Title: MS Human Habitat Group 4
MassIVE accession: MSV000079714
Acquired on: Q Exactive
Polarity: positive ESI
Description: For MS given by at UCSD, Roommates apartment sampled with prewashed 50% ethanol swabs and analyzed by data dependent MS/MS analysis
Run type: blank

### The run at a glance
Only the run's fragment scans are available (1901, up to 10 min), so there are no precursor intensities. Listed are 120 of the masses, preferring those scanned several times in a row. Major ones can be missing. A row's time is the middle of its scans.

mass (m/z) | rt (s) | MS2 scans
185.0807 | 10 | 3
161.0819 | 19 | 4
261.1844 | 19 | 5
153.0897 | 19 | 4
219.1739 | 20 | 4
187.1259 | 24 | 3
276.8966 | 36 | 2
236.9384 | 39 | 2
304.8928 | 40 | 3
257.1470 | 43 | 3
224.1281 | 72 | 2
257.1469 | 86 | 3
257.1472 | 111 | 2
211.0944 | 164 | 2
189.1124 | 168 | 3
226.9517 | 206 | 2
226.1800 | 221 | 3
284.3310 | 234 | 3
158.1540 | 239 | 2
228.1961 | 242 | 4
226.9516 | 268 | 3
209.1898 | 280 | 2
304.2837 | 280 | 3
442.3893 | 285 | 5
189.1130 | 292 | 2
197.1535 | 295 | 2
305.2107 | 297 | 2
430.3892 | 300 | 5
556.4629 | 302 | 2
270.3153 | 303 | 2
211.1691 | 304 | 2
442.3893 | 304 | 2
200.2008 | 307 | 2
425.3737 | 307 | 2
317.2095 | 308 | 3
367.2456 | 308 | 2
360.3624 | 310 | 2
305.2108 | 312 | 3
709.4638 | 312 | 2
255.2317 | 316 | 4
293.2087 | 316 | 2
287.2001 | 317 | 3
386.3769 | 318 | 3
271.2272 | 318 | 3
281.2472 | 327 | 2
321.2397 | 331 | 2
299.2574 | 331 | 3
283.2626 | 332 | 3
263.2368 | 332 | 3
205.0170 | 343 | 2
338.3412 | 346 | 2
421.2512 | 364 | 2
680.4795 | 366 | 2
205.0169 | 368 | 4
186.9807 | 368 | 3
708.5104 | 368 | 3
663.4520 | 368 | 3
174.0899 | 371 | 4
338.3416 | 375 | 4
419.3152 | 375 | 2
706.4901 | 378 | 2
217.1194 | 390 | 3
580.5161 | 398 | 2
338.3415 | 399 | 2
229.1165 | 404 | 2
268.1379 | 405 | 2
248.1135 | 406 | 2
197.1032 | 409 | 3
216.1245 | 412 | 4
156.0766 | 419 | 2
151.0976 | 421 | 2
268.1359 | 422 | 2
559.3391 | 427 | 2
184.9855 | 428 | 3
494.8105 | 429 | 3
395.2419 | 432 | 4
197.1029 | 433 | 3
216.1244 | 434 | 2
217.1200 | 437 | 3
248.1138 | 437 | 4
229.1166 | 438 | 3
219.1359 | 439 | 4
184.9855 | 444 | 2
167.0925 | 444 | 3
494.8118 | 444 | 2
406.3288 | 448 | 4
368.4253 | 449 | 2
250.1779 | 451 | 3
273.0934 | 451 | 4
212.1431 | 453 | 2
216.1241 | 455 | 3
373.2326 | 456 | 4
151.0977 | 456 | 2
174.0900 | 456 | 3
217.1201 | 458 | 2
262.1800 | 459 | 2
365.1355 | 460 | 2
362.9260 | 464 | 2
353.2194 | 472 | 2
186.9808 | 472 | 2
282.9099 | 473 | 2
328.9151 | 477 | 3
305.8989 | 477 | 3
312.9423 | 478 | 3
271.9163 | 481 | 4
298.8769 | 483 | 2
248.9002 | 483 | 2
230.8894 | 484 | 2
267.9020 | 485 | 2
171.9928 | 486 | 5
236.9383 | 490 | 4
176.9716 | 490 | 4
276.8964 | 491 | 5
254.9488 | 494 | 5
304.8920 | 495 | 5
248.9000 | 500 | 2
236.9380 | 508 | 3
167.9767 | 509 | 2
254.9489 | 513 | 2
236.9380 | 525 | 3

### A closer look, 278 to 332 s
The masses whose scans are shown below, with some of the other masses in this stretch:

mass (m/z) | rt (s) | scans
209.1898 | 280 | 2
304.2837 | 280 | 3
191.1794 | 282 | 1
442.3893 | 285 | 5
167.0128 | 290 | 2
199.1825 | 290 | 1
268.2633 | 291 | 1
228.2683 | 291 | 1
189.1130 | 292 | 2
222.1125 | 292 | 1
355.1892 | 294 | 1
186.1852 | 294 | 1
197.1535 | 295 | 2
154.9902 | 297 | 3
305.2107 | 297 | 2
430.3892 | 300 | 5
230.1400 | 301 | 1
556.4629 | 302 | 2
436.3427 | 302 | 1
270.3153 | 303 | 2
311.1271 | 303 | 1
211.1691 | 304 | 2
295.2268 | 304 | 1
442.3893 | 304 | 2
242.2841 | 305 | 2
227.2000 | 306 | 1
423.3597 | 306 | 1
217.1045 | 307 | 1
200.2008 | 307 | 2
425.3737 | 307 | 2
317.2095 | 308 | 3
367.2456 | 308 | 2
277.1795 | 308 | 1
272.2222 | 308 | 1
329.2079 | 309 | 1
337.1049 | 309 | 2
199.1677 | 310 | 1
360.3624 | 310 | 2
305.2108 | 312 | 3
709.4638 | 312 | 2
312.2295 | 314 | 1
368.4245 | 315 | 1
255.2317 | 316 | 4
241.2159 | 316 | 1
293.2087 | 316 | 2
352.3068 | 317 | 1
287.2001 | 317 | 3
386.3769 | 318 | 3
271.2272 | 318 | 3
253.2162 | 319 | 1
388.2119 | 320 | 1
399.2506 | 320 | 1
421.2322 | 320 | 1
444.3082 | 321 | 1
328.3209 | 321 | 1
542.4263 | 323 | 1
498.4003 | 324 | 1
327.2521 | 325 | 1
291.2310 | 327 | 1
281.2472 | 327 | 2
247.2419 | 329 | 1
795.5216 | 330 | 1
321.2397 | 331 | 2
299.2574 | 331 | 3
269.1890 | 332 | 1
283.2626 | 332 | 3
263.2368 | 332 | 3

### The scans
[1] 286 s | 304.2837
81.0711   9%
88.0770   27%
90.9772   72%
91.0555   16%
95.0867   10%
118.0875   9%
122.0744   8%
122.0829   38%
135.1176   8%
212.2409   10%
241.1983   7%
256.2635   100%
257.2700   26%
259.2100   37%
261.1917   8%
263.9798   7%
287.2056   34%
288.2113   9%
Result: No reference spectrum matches. Formula: undetermined.

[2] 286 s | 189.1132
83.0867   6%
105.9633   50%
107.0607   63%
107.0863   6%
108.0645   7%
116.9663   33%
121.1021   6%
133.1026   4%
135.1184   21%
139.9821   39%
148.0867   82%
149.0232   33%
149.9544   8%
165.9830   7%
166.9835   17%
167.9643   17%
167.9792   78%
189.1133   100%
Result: Tentative composition C10H13N4+. The call may need more than this one scan. Some main peaks are unassigned, so the spectrum may be mixed.

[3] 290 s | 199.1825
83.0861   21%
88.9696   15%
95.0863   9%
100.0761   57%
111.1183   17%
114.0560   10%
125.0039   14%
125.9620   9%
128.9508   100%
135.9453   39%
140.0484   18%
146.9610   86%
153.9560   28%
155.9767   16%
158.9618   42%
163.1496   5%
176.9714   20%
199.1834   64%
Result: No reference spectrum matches. Formula: undetermined. Fragments with one fitting formula: 100.0761 C5H10NO+, 95.0863 C7H11+, 83.0861 C6H11+.

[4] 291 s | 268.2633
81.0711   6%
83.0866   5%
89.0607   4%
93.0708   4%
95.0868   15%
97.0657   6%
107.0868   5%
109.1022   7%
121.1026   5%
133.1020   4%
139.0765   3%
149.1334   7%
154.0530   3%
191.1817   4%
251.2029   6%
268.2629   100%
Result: Tentative composition C17H34NO+.

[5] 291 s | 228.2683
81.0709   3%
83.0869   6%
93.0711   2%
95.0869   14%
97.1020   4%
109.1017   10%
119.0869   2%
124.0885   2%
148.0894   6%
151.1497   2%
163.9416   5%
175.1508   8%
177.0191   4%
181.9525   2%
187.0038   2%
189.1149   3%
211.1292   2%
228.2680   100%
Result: Tentative composition C15H34N+. This scan alone may not settle the call.

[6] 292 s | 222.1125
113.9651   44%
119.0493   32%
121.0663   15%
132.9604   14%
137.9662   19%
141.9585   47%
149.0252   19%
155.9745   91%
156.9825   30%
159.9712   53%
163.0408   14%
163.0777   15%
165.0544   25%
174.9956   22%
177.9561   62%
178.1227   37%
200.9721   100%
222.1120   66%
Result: Tentative composition C12H16NO3+. The call may need more than this one scan. Some main peaks are unassigned, so the spectrum may be mixed.

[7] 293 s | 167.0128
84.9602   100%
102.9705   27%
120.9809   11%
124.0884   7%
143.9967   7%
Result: Reads as inorganic or metal-containing ion. Estimated probability 0.80.

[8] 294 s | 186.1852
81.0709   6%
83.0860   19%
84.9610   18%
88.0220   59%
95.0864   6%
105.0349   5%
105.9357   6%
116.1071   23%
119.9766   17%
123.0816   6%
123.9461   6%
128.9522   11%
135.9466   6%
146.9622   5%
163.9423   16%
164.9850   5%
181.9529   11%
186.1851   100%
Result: Tentative composition C11H24NO+.

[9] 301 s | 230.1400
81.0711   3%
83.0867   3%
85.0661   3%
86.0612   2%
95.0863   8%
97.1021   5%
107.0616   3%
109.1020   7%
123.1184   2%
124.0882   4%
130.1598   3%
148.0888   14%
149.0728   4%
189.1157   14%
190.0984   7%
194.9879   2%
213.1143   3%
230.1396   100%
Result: Ion formula C12H16N5+; adduct and structure open. This scan alone may not settle the call.

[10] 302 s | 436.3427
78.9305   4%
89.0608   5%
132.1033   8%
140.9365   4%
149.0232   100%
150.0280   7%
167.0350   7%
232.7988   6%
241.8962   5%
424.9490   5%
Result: Tentative composition C26H46NO4+. This scan alone may not settle the call. Estimated probability 0.83.
Peak formulas, by exact mass: 149.0232: C8H5O3+; 167.0350: C8H7O4+
Chance of each structure for C26H42O4 [M+NH4]+: Dinonyl phthalate, CCCCCCCCCOC(=O)c1ccccc1C(=O)OCCCCCCCCC, p=12%; 2-octadecoxycarbonylbenzoic acid, CCCCCCCCCCCCCCCCCCOC(=O)c1ccccc1C(=O)O, p=7%; Octyl decyl phthalate, CCCCCCCCCCOC(=O)c1ccccc1C(=O)OCCCCCCCC, p=6%; bis(2-ethylheptyl) benzene-1,2-dicarboxylate, CCCCCC(CC)COC(=O)c1ccccc1C(=O)OCC(CC)CCCCC, p=4%; 2-(11-methylheptadecoxycarbonyl)benzoic acid, CCCCCCC(C)CCCCCCCCCCOC(=O)c1ccccc1C(=O)O, p=3%; not listed, p=68%

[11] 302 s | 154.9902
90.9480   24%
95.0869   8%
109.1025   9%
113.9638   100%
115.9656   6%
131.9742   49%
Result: Probably not a sample metabolite as such: iron adduct ion, FeC4H7N2O+. Estimated probability 0.92.

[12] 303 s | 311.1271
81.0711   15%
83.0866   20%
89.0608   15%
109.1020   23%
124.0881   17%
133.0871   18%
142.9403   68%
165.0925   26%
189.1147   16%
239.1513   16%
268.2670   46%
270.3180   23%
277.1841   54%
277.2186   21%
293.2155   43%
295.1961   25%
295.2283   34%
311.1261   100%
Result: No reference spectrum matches. Formula: undetermined. Fragments with one fitting formula: 109.1020 C8H13+.

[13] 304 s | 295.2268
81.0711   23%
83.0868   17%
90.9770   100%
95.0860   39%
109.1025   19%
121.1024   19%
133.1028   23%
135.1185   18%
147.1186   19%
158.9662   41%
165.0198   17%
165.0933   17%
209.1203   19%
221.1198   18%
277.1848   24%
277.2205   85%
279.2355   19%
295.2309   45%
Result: Ion formula C18H31O3+; adduct and structure open. Some main peaks are unassigned, so the spectrum may be mixed.

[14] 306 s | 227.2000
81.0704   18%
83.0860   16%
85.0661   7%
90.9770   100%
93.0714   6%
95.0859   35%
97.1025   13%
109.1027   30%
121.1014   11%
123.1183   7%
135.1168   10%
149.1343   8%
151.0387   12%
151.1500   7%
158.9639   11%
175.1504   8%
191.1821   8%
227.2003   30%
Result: Ion formula C14H27O2+; adduct and structure open. This scan alone may not settle the call.

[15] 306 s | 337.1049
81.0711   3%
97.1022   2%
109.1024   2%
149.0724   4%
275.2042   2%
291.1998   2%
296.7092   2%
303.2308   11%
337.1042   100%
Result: Tentative composition C18H18NaO5+. This scan alone may not settle the call.

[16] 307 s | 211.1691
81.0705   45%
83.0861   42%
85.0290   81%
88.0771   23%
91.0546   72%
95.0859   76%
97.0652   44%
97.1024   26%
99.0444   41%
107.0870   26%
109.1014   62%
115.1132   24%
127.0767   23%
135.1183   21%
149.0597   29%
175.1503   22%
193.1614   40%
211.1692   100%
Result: Ion C13H23O2+, likely [M+H]+ of C13H22O2; structure open. Estimated probability 0.82.
Peak formulas, by exact mass: 81.0705: C6H9+; 83.0861: C6H11+; 85.0290: C4H5O2+; 91.0546: C7H7+; 95.0859: C7H11+; 97.0652: C6H9O+; 97.1024: C7H13+; 99.0444: C5H7O2+; 109.1014: C8H13+; 127.0767: C7H11O2+; 211.1692: C13H23O2+ precursor

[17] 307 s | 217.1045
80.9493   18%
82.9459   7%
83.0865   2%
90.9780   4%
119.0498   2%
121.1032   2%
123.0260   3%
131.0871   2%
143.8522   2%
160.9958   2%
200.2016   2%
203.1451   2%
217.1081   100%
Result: Reads as inorganic or metal-containing ion. Estimated probability 0.80.

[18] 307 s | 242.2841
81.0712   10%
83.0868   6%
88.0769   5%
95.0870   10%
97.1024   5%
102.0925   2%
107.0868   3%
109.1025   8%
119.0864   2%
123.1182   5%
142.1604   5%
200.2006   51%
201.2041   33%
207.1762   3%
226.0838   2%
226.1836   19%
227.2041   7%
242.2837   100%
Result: Tentative composition C16H36N+. This scan alone may not settle the call.

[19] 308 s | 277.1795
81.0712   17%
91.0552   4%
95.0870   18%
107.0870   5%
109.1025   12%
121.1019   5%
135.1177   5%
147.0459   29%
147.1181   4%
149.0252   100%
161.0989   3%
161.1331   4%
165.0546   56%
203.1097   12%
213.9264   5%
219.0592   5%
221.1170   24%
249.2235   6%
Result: Ion formula C17H25O3+; adduct and structure open. This scan alone may not settle the call.

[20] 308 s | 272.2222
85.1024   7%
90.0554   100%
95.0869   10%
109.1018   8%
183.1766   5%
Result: [M+H]+ of C15H29NO3; a weak lead is 3-(dodecanoylamino)propanoic acid, CCCCCCCCCCCC(=O)NCCC(=O)O or something close to it. This scan alone may not settle the call. Estimated probability 0.64.
Peak formulas, by exact mass: 90.0554: C3H8NO2+; 109.1018: C8H13+

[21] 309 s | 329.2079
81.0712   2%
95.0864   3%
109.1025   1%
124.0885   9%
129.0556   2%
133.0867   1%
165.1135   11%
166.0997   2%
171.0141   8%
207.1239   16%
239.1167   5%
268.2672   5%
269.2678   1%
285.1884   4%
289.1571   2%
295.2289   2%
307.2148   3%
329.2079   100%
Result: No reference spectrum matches. Formula: undetermined. Fragments with one fitting formula: 133.0867 C6H13O3+, 129.0556 C6H9O3+, 95.0864 C7H11+.

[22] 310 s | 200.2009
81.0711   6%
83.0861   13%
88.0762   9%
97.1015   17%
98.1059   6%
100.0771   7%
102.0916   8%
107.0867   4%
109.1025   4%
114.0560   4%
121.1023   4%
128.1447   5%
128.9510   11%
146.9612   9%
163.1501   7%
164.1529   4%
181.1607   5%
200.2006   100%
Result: Ion C12H26NO+, likely [M+H]+ of C12H25NO; structure open.

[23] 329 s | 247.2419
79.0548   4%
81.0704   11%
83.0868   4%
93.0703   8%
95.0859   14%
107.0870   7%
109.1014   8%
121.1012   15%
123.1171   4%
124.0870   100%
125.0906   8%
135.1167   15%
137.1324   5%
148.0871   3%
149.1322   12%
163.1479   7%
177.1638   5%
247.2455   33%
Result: Ion formula C18H31+; adduct and structure open.

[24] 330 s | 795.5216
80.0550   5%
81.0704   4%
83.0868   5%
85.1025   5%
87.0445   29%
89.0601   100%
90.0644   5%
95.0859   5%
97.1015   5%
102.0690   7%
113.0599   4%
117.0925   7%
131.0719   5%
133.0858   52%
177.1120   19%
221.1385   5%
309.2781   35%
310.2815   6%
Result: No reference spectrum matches. Formula: undetermined. Fragments with one fitting formula: 97.1015 C7H13+, 89.0601 C4H9O2+, 87.0445 C4H7O2+. Often a marker: 89.0601 (polyethylene glycol unit); isomers are possible.

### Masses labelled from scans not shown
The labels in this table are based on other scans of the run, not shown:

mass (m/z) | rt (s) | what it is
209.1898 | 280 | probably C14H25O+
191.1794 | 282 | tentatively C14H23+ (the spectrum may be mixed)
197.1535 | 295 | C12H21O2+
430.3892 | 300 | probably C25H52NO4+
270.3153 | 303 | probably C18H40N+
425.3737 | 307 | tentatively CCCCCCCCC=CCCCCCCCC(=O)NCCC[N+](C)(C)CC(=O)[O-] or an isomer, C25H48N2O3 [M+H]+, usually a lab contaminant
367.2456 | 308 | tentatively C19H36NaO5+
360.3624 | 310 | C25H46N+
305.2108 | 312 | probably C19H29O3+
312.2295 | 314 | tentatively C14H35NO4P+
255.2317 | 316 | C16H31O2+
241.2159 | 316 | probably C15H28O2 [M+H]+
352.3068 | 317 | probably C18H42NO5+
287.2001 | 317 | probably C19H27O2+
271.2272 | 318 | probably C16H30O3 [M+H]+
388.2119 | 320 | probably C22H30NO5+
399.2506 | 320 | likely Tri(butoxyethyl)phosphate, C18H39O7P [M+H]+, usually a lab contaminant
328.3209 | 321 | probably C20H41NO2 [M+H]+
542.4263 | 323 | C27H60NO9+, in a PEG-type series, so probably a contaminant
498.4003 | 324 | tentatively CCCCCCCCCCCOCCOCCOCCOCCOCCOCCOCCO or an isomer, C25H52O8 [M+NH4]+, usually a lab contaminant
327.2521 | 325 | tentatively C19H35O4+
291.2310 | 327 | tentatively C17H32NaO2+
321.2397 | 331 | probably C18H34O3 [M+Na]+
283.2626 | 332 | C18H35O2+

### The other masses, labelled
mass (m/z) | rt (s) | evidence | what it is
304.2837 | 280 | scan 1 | unassigned
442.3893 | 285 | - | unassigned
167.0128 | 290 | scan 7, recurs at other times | probably an inorganic or metal-containing ion (perhaps background, or a peak's tail)
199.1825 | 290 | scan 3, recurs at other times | unassigned (perhaps background, or a peak's tail)
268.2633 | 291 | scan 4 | tentatively C17H34NO+
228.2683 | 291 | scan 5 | tentatively C15H34N+
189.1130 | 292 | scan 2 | tentatively C10H13N4+ (the spectrum may be mixed)
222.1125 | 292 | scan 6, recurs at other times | tentatively C12H16NO3+ (the spectrum may be mixed) (perhaps background, or a peak's tail)
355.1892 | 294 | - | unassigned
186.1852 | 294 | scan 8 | tentatively C11H24NO+
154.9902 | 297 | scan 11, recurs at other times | probably an iron adduct ion (perhaps background, or a peak's tail)
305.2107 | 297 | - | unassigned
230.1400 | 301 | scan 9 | probably C12H16N5+
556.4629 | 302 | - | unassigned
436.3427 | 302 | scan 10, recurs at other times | tentatively C26H46NO4+ (perhaps background, or a peak's tail)
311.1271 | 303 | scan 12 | unassigned
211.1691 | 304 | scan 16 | probably C13H22O2 [M+H]+
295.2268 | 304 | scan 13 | probably C18H31O3+ (the spectrum may be mixed)
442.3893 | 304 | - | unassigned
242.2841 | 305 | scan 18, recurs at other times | tentatively C16H36N+ (perhaps background, or a peak's tail)
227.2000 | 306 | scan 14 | probably C14H27O2+
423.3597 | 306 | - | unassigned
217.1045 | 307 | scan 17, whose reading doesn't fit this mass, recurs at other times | unassigned (perhaps background, or a peak's tail)
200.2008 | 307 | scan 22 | probably C12H25NO [M+H]+
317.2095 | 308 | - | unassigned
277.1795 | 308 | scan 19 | probably C17H25O3+
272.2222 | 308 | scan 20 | tentatively 3-(dodecanoylamino)propanoic acid or an isomer, C15H29NO3 [M+H]+
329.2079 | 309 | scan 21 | unassigned
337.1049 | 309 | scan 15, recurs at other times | tentatively C18H18NaO5+ (perhaps background, or a peak's tail)
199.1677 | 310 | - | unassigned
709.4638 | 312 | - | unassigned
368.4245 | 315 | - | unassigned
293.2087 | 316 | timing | probably [M+Na]+ of the molecule that gives 271.2272 (C16H30O3)
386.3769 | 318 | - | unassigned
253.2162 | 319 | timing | probably [M+H-H2O]+ of the molecule that gives 271.2272 (C16H30O3)
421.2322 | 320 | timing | probably [M+Na]+ of the molecule that gives 399.2506 (likely Tri(butoxyethyl)phosphate), usually a lab contaminant
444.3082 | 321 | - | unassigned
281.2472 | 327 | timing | probably [M+H-H2O]+ of the molecule that gives 321.2397 (C18H34O3)
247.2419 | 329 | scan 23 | probably C18H31+
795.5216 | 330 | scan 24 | unassigned
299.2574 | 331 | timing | probably [M+H]+ of the molecule that gives 321.2397 (C18H34O3)
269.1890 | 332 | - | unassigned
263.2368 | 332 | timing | probably [M+H-2H2O]+ of the molecule that gives 321.2397 (C18H34O3)

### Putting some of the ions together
- At 318 s, 3 masses probably come from one molecule, C16H30O3: 271.2272 [M+H]+, 293.2087 [M+Na]+ and 253.2162 [M+H-H2O]+.
- At 320 s, 2 masses probably come from one molecule, likely Tri(butoxyethyl)phosphate (C18H39O7P), usually a lab contaminant: 399.2506 [M+H]+ and 421.2322 [M+Na]+.
- At 331 s, 4 masses probably come from one molecule, C18H34O3: 321.2397 [M+Na]+, 299.2574 [M+H]+, 281.2472 [M+H-H2O]+ and 263.2368 [M+H-2H2O]+.